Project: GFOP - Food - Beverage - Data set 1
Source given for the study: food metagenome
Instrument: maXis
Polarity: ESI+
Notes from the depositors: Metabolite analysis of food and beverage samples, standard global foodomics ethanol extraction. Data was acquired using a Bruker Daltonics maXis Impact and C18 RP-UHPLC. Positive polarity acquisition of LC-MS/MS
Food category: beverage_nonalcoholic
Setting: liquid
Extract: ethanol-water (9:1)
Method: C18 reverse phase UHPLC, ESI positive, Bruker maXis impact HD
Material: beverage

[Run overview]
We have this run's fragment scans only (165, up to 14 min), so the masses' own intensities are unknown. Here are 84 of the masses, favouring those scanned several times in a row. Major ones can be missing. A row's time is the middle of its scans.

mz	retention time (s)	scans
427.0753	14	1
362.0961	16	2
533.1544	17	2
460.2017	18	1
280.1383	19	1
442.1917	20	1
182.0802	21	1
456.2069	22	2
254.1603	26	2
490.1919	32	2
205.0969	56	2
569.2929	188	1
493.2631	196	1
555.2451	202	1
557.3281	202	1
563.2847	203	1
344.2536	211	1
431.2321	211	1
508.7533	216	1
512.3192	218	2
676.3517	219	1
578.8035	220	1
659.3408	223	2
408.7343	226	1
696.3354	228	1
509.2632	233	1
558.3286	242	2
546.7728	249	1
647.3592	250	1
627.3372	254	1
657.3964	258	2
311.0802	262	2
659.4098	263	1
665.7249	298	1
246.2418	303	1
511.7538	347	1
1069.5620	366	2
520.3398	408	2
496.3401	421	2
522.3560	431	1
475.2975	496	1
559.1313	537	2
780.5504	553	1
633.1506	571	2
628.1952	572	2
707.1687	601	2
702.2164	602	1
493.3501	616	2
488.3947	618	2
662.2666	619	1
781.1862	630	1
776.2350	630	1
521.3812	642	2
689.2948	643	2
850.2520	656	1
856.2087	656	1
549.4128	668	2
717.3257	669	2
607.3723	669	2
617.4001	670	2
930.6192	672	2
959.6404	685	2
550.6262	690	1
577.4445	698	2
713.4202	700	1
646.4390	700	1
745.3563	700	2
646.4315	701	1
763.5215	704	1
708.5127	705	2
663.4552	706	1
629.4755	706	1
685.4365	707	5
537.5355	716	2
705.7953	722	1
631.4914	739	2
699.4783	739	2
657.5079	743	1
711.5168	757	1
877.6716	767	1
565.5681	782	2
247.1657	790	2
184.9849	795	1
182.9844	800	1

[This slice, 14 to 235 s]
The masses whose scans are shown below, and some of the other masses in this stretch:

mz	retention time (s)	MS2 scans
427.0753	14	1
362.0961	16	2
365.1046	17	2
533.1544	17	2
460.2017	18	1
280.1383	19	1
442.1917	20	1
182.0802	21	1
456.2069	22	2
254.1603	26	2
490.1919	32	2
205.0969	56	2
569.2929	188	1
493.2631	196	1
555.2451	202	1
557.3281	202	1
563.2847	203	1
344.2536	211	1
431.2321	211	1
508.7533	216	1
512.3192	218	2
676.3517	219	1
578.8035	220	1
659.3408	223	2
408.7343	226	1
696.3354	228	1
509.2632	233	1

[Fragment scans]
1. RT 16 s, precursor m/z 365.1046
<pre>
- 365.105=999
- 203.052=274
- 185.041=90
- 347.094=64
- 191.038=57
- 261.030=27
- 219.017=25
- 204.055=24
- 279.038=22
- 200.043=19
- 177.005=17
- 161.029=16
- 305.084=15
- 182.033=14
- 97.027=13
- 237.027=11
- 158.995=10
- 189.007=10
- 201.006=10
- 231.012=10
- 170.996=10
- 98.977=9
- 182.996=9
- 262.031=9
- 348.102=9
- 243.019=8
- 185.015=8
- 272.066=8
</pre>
C12H22NaO11+; most likely C12H22O11 as [M+Na]+. No structure assigned. Class: Organooxygen compounds.
Annotated peaks: m/z 365.105 precursor | m/z 347.094 C12H20NaO10+ (loss of H2O) | m/z 305.084 C10H18NaO9+ (loss of C2H4O2) | m/z 203.052 C6H12NaO6+ | m/z 185.041 C6H10NaO5+

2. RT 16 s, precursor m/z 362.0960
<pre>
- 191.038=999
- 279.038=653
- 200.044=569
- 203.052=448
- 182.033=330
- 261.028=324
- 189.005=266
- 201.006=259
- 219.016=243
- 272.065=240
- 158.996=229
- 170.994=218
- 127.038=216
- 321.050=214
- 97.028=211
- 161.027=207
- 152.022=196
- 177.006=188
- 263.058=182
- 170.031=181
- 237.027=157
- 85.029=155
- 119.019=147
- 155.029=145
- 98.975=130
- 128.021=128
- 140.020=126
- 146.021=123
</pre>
Mass differences fit C6H10O5 to 200.044, C6H12O6 to 182.033. Low-mass fragments fit 85.029 C4H5O2+.

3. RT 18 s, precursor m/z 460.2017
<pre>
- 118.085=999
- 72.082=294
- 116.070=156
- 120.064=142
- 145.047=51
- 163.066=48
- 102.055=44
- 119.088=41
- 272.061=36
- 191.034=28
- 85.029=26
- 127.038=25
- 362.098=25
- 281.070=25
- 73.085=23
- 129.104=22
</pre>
Tentative composition C17H34NO13+. Another ion of the same compound would help confirm this.
Annotated peaks: m/z 120.064 C4H10NO3+ | m/z 118.085 C5H12NO2+ | m/z 116.070 C5H10NO2+ | m/z 102.055 C4H8NO2+

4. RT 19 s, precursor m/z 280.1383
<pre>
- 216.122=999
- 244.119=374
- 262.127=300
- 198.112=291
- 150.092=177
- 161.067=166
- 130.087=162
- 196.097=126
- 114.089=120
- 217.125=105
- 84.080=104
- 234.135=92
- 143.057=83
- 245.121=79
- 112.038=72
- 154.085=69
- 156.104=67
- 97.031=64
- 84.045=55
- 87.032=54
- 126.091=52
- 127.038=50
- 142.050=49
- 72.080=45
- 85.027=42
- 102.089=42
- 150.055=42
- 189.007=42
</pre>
C11H22NO7+; most likely C11H21NO7 as [M+H]+. No structure assigned. Class: Carboxylic acids and derivatives.
Annotated peaks: m/z 262.127 C11H20NO6+ (loss of H2O) | m/z 216.122 C10H18NO4+ (loss of CH2O2 + H2O) | m/z 198.112 C10H16NO3+ | m/z 196.097 C10H14NO3+ | m/z 154.085 C8H12NO2+ | m/z 150.055 C8H8NO2+ | m/z 130.087 C6H12NO2+ | m/z 127.038 C6H7O3+ | m/z 126.091 C7H12NO+ | m/z 112.038 C5H6NO2+ | m/z 85.027 C4H5O2+ | m/z 84.080 C5H10N+ | m/z 72.080 C4H10N+
Chance of each structure for C11H21NO7 [M+H]+: CC(C)C(NCC(=O)C(O)C(O)C(O)CO)C(=O)O (22%) | N-(1-Deoxy-1-fructosyl)valine, CC(C)C(NCC1(O)OC(CO)C(O)C1O)C(=O)O (20%) | N-(1-deoxy-fructopyranos-1-yl)-valine betaine, CC(C)C(NCC1(O)OCC(O)C(O)C1O)C(=O)O (19%) | CC(C)C(NC(C=O)C(O)C(O)C(O)CO)C(=O)O (8%) | not listed (31%)

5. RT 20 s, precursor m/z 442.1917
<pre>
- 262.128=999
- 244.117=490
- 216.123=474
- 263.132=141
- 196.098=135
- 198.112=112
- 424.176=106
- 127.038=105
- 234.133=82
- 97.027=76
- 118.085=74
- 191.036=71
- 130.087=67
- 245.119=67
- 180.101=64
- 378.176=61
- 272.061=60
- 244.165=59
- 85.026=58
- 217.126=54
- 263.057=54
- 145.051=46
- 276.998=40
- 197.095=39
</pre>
C17H32NO12+; most likely C17H31NO12 as [M+H]+. No structure assigned.
Annotated peaks: m/z 378.176 C16H28NO9+ (loss of CH2O2 + H2O) | m/z 272.061 C7H14NO10+ | m/z 262.128 C11H20NO6+ | m/z 244.117 C11H18NO5+ | m/z 234.133 C10H20NO5+ | m/z 216.123 C10H18NO4+ | m/z 198.112 C10H16NO3+ | m/z 180.101 C10H14NO2+ | m/z 130.087 C6H12NO2+ | m/z 127.038 C6H7O3+ | m/z 118.085 C5H12NO2+ | m/z 97.027 C5H5O2+

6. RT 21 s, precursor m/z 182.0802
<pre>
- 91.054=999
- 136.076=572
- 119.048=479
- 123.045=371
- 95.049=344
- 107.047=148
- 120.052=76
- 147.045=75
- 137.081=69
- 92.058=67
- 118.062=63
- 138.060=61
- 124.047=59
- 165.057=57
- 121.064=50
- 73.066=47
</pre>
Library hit: Tyrosine; C9H11NO3; [M+H]+; NC(Cc1ccc(O)cc1)C(=O)O. Compound class: Organic acids and derivatives / Carboxylic acids and derivatives.
Annotated peaks: m/z 136.076 C8H10NO+ tyrosine immonium | m/z 121.064 C8H9O+ (loss of CH3NO2) | m/z 119.048 C8H7O+ (loss of CH5NO2) | m/z 95.049 C6H7O+ (piece *c1ccc(O)cc1) | m/z 91.054 C7H7+ benzyl/tropylium

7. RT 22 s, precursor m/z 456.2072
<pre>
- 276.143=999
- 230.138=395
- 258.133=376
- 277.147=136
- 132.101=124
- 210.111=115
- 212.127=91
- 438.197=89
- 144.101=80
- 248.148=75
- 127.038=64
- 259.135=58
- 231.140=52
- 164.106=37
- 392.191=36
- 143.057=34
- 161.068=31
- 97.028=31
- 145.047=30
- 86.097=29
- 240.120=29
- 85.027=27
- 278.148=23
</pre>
C18H34NO12+; most likely C18H33NO12 as [M+H]+. No structure assigned.
Annotated peaks: m/z 438.197 C18H32NO11+ (loss of H2O) | m/z 276.143 C12H22NO6+ | m/z 258.133 C12H20NO5+ | m/z 248.148 C11H22NO5+ | m/z 230.138 C11H20NO4+ | m/z 212.127 C11H18NO3+ | m/z 210.111 C11H16NO3+ | m/z 144.101 C7H14NO2+ | m/z 132.101 C6H14NO2+ | m/z 127.038 C6H7O3+
Chance of each structure for C18H33NO12 [M+H]+: CC(C)CC(NCC1(O)OCC(O)C(OC2OC(CO)C(O)C(O)C2O)C1O)C(=O)O (23%) | CC(C)CC(NCC1(O)OC(CO)C(OC2OC(CO)C(O)C(O)C2O)C1O)C(=O)O (13%) | not listed (64%)

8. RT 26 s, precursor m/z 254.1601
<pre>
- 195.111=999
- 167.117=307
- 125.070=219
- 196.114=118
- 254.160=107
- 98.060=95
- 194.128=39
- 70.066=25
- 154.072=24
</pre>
Tentatively Verpacamide A, NC(N)=NCCCC1NC(=O)C2CCCN2C1=O or a related isomer (C11H19N5O2, [M+H]+). Class: Carboxylic acids and derivatives.
Annotated peaks: m/z 254.160 precursor | m/z 195.111 C10H15N2O2+ (loss of CH5N3) | m/z 167.117 C9H15N2O+ (loss of C2H5N3O) | m/z 125.070 C6H9N2O+ | m/z 98.060 C5H8NO+

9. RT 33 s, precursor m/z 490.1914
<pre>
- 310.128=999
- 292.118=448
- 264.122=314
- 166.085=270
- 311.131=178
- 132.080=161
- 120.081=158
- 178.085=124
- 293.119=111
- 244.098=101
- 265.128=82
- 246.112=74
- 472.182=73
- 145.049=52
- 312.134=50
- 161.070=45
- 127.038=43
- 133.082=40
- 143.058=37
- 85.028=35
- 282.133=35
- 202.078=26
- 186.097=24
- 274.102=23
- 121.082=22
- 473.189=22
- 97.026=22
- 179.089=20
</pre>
C21H32NO12+; most likely C21H31NO12 as [M+H]+. No structure assigned. Class: Carboxylic acids and derivatives.
Annotated peaks: m/z 472.182 C21H30NO11+ (loss of H2O) | m/z 310.128 C15H20NO6+ | m/z 292.118 C15H18NO5+ | m/z 264.122 C14H18NO4+ | m/z 246.112 C14H16NO3+ | m/z 178.085 C10H12NO2+ | m/z 166.085 C9H12NO2+ | m/z 145.049 C6H9O4+ | m/z 132.080 C9H10N+ | m/z 127.038 C6H7O3+ | m/z 120.081 C8H10N+
Chance of each structure for C21H31NO12 [M+H]+: O=C(O)C(Cc1ccccc1)NCC1(O)OCC(O)C(OC2OC(CO)C(O)C(O)C2O)C1O (24%) | O=C(O)C(Cc1ccccc1)NCC1(O)OC(CO)C(OC2OC(CO)C(O)C(O)C2O)C1O (in silico) (6%) | not listed (70%)

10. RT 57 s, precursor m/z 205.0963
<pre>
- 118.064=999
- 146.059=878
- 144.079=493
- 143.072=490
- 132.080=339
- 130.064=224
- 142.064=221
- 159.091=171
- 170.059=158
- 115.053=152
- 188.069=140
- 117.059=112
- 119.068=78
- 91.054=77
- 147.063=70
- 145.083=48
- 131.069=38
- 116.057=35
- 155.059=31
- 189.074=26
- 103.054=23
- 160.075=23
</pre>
Tryptophan, C11H12N2O2, [M+H]+, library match (level 2). SMILES NC(Cc1c[nH]c2ccccc12)C(=O)O. Class: Organoheterocyclic compounds > Indoles and derivatives.
Annotated peaks: m/z 188.069 C11H10NO2+ (loss of NH3) | m/z 170.059 C11H8NO+ (loss of H2O + NH3) | m/z 159.091 C10H11N2+ tryptophan immonium | m/z 146.059 C9H8NO+ (loss of C2H5NO) | m/z 144.079 C10H10N+ (loss of CH3NO2) | m/z 143.072 C10H9N+• | m/z 142.064 C10H8N+ (loss of CH5NO2) | m/z 132.080 C9H10N+ (piece *Cc1c[nH]c2ccccc12) | m/z 130.064 C9H8N+ indolylmethyl (quinolinium) | m/z 118.064 C8H8N+ (piece *c1c[nH]c2ccccc12) | m/z 115.053 C9H7+ (loss of C2H6N2O2) | m/z 91.054 C7H7+

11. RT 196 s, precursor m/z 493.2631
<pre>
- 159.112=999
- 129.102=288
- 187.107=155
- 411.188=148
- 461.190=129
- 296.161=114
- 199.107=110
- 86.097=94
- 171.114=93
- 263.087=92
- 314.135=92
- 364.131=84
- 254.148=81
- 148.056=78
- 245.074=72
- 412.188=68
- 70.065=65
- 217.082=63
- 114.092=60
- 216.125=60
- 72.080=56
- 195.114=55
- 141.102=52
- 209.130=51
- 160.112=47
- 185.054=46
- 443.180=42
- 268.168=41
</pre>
Low-mass fragments fit 129.102 C6H13N2O+, 114.092 C6H12NO+, 72.080 C4H10N+, 70.065 C4H8N+.

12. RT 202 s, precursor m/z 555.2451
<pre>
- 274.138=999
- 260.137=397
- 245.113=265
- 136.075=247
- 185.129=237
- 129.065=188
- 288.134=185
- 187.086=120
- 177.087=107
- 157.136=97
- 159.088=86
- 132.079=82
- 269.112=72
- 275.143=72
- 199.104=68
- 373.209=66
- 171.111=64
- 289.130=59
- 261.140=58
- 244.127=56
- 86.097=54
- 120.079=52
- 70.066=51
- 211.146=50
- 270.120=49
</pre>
C28H35N4O8+; most likely C28H34N4O8 as [M+H]+. No structure assigned. Class: Polypeptides. This scan alone may not settle the call.
Annotated peaks: m/z 373.209 C21H29N2O4+ | m/z 274.138 C11H20N3O5+ | m/z 269.112 C12H17N2O5+ | m/z 260.137 C14H18N3O2+ | m/z 245.113 C10H17N2O5+ | m/z 244.127 C10H18N3O4+ | m/z 211.146 C16H19+ | m/z 199.104 C4H15N4O5+ | m/z 187.086 C11H11N2O+ | m/z 185.129 C9H17N2O2+ | m/z 177.087 C6H13N2O4+ | m/z 136.075 C8H10NO+ | m/z 129.065 C5H9N2O2+ | m/z 86.097 C5H12N+
Chance of each structure for C28H34N4O8 [M+H]+: NC(Cc1ccccc1)C(=O)NC(Cc1ccc(O)cc1)C(=O)N1CCCC1C(=O)NC(CCC(=O)O)C(=O)O (in silico) (18%) | NC(Cc1ccc(O)cc1)C(=O)NC(Cc1ccccc1)C(=O)N1CCCC1C(=O)NC(CCC(=O)O)C(=O)O (in silico) (3%) | not listed (79%)

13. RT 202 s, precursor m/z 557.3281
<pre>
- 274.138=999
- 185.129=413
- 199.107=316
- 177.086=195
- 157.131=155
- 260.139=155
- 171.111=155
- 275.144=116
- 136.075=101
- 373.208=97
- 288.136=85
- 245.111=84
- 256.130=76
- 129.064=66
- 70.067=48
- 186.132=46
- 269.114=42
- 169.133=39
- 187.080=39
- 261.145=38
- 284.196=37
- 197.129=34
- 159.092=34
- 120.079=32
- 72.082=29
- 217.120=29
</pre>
C25H45N6O8+; most likely C25H44N6O8 as [M+H]+. No structure assigned. Class: Polypeptides.
Annotated peaks: m/z 274.138 C11H20N3O5+ | m/z 269.114 C13H13N6O+ | m/z 260.139 C14H18N3O2+ | m/z 199.107 C9H15N2O3+ | m/z 185.129 C9H17N2O2+ | m/z 177.086 C6H13N2O4+ | m/z 136.075 C8H10NO+

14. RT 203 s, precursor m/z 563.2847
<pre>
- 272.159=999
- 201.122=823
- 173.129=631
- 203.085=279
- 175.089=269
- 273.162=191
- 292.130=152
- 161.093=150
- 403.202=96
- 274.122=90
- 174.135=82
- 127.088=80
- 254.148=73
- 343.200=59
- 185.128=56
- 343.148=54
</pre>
C23H43N6O8S+; most likely C23H42N6O8S as [M+H]+. No structure assigned. Class: Polypeptides.
Annotated peaks: m/z 343.148 C15H23N2O7+ | m/z 272.159 C12H22N3O4+ | m/z 254.148 C12H20N3O3+ | m/z 201.122 C9H17N2O3+ | m/z 185.128 C9H17N2O2+ | m/z 175.089 C7H15N2OS+ | m/z 161.093 C9H11N3+•

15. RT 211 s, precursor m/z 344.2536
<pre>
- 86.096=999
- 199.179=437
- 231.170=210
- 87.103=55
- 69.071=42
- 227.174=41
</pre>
C17H34N3O4+; most likely C17H33N3O4 as [M+H]+. No structure assigned.
Annotated peaks: m/z 231.170 C11H23N2O3+ | m/z 227.174 C12H23N2O2+ | m/z 199.179 C11H23N2O+ | m/z 86.096 C5H12N+
Chance of each structure for C17H33N3O4 [M+H]+: Ile-Ile-Val, CCC(C)C(N)C(=O)NC(C(=O)NC(C(=O)O)C(C)C)C(C)CC (18%) | Leu-Ile-Val, CCC(C)C(NC(=O)C(N)CC(C)C)C(=O)NC(C(=O)O)C(C)C (7%) | Ile-Leu-Val, CCC(C)C(N)C(=O)NC(CC(C)C)C(=O)NC(C(=O)O)C(C)C (7%) | Leu-Leu-Val, CC(C)CC(N)C(=O)NC(CC(C)C)C(=O)NC(C(=O)O)C(C)C (5%) | not listed (63%)

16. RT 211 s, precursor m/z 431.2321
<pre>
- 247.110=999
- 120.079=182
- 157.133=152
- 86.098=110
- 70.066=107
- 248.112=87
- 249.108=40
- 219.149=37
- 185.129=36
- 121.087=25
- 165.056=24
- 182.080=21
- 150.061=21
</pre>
Tentatively CCC(C)C(NC(=O)C(C)N)C(=O)N1CCCC1C(=O)NC(CCSC)C(=O)O or a related isomer (C19H34N4O5S, [M+H]+). Class: Polypeptides.
Annotated peaks: m/z 247.110 C10H19N2O3S+ | m/z 157.133 C8H17N2O+ | m/z 120.079 C8H10N+ | m/z 70.066 C4H8N+
Chance of each structure for C19H34N4O5S [M+H]+: CCC(C)C(NC(=O)C(C)N)C(=O)N1CCCC1C(=O)NC(CCSC)C(=O)O (35%) | CSCCC(NC(=O)C1CCCN1C(=O)C(CC(C)C)NC(=O)C(C)N)C(=O)O (18%) | not listed (47%)

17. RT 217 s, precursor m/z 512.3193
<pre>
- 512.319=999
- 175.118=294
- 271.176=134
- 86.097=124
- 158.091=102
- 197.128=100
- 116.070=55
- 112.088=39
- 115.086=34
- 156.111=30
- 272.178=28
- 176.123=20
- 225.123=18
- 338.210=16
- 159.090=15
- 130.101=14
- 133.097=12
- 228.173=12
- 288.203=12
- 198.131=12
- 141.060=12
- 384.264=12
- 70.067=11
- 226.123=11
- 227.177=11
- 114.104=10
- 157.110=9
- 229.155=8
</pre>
C23H42N7O6+; most likely C23H41N7O6 as [M+H]+. No structure assigned. Class: Polypeptides.
Annotated peaks: m/z 512.319 precursor | m/z 271.176 C12H23N4O3+ | m/z 228.173 C16H22N+ | m/z 225.123 C11H17N2O3+ | m/z 197.128 C10H17N2O2+ | m/z 175.118 C6H15N4O2+ | m/z 159.090 C10H11N2+ | m/z 158.091 C6H12N3O2+ | m/z 133.097 C5H13N2O2+ | m/z 116.070 C5H10NO2+ | m/z 115.086 C5H11N2O+ | m/z 86.097 C5H12N+

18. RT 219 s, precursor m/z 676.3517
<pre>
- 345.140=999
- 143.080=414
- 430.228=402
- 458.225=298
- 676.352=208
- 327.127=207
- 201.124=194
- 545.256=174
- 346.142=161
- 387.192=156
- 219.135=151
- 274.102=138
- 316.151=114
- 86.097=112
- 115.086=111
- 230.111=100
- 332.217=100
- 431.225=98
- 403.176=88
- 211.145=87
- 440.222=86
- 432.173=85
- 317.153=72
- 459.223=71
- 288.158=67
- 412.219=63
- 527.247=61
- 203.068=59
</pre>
Tentatively CCC(C)C(NC(=O)C(CC(=O)O)NC(=O)C(CO)NC(=O)C(C)NC(=O)C(C)N)C(=O)NC(CO)C(=O)NC(CC(C)C)C(=O)O or a related isomer (C28H49N7O12, [M+H]+). Class: Polypeptides.
Annotated peaks: m/z 676.352 precursor | m/z 458.225 C19H32N5O8+ | m/z 432.173 C16H26N5O9+ | m/z 412.219 C18H30N5O6+ | m/z 403.176 C11H27N6O10+ | m/z 288.158 C17H22NO3+ | m/z 274.102 C10H16N3O6+ | m/z 219.135 C10H15N6+ | m/z 201.124 C12H15N3+• | m/z 115.086 C5H11N2O+ | m/z 86.097 C5H12N+
Chance of each structure for C28H49N7O12 [M+H]+: CCC(C)C(NC(=O)C(CC(=O)O)NC(=O)C(CO)NC(=O)C(C)NC(=O)C(C)N)C(=O)NC(CO)C(=O)NC(CC(C)C)C(=O)O (22%) | CCC(C)C(NC(=O)C(CO)NC(=O)C(NC(=O)C(CC(=O)O)NC(=O)C(CO)NC(=O)C(C)NC(=O)C(C)N)C(C)CC)C(=O)O (in silico) (5%) | not listed (73%)

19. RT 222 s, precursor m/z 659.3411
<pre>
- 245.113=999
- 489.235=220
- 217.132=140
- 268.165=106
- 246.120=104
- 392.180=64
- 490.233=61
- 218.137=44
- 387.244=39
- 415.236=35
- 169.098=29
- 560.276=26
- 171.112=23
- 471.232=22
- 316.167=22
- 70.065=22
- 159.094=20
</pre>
[M+H]+ of C32H46N6O9; probably CC(NC(=O)C(N)C(C)C)C(=O)N1CCCC1C(=O)NC(Cc1ccccc1)C(=O)N1CCCC1C(=O)NC(CCC(=O)O)C(=O)O or a near isomer. Class: Carboxylic acids and derivatives.
Annotated peaks: m/z 392.180 C19H26N3O6+ | m/z 268.165 C13H22N3O3+ | m/z 217.132 C13H17N2O+

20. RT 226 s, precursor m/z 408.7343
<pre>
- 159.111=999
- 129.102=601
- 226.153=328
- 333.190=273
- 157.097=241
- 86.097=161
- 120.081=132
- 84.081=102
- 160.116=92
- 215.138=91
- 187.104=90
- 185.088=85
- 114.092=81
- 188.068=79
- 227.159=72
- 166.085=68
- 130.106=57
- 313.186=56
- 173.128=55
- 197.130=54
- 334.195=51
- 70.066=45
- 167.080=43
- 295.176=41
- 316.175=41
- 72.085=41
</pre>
Low-mass fragments fit 120.081 C8H10N+, 84.081 C5H10N+.

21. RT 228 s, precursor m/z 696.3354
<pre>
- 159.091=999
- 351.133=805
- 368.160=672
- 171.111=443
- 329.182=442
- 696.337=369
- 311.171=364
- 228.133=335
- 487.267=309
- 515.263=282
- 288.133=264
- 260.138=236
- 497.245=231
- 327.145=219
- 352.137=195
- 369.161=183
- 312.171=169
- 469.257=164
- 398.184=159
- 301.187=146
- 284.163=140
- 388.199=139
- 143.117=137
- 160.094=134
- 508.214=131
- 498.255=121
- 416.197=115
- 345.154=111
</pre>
Tentatively CC(NC(=O)C(N)C(C)C)C(=O)NCC(=O)NC(C(=O)NC(Cc1c[nH]c2ccccc12)C(=O)NC(Cc1ccc(O)cc1)C(=O)O)C(C)O or a related isomer (C34H45N7O9, [M+H]+). Class: Polypeptides.
Annotated peaks: m/z 696.337 precursor | m/z 416.197 C25H26N3O3+ | m/z 388.199 C24H26N3O2+ | m/z 288.133 C15H18N3O3+ | m/z 284.163 C18H22NO2+ | m/z 260.138 C14H18N3O2+ | m/z 228.133 C10H18N3O3+ | m/z 159.091 C10H11N2+ | m/z 143.117 C7H15N2O+
Chance of each structure for C34H45N7O9 [M+H]+: CC(NC(=O)C(N)C(C)C)C(=O)NCC(=O)NC(C(=O)NC(Cc1c[nH]c2ccccc12)C(=O)NC(Cc1ccc(O)cc1)C(=O)O)C(C)O (41%) | not listed (59%)

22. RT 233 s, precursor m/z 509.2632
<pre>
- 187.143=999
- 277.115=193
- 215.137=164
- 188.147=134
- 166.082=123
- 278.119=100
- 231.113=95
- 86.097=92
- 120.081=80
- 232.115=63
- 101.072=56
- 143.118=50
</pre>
Composition C24H37N4O8+; not identified further.
Annotated peaks: m/z 231.113 C13H15N2O2+ | m/z 215.137 C10H19N2O3+ | m/z 187.143 C9H19N2O2+ | m/z 166.082 C4H12N3O4+ | m/z 120.081 C8H10N+ | m/z 86.097 C5H12N+

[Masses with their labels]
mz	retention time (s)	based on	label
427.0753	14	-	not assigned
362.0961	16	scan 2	not assigned
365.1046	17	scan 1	probably C12H22O11 [M+Na]+
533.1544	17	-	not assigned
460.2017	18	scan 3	tentatively C17H34NO13+
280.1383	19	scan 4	probably C11H21NO7 [M+H]+
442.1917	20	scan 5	probably C17H31NO12 [M+H]+
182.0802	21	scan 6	putatively Tyrosine, C9H11NO3 [M+H]+
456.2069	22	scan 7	probably C18H33NO12 [M+H]+
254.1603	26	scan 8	tentatively Verpacamide A or an isomer, C11H19N5O2 [M+H]+
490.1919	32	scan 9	probably C21H31NO12 [M+H]+
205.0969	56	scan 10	putatively Tryptophan, C11H12N2O2 [M+H]+
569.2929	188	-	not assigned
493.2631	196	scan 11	not assigned
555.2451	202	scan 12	probably C28H34N4O8 [M+H]+
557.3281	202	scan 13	probably C25H44N6O8 [M+H]+
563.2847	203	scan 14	probably C23H42N6O8S [M+H]+
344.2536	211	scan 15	probably C17H33N3O4 [M+H]+
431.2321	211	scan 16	tentatively CCC(C)C(NC(=O)C(C)N)C(=O)N1CCCC1C(=O)NC(CCSC)C(=O)O or an isomer, C19H34N4O5S [M+H]+
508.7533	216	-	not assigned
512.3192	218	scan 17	probably C23H41N7O6 [M+H]+
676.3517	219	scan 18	tentatively CCC(C)C(NC(=O)C(CC(=O)O)NC(=O)C(CO)NC(=O)C(C)NC(=O)C(C)N)C(=O)NC(CO)C(=O)NC(CC(C)C)C(=O)O or an isomer, C28H49N7O12 [M+H]+
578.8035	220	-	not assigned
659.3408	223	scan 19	likely CC(NC(=O)C(N)C(C)C)C(=O)N1CCCC1C(=O)NC(Cc1ccccc1)C(=O)N1CCCC1C(=O)NC(CCC(=O)O)C(=O)O or an isomer, C32H46N6O9 [M+H]+
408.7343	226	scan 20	not assigned
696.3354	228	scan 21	tentatively CC(NC(=O)C(N)C(C)C)C(=O)NCC(=O)NC(C(=O)NC(Cc1c[nH]c2ccccc12)C(=O)NC(Cc1ccc(O)cc1)C(=O)O)C(C)O or an isomer, C34H45N7O9 [M+H]+
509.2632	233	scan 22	C24H37N4O8+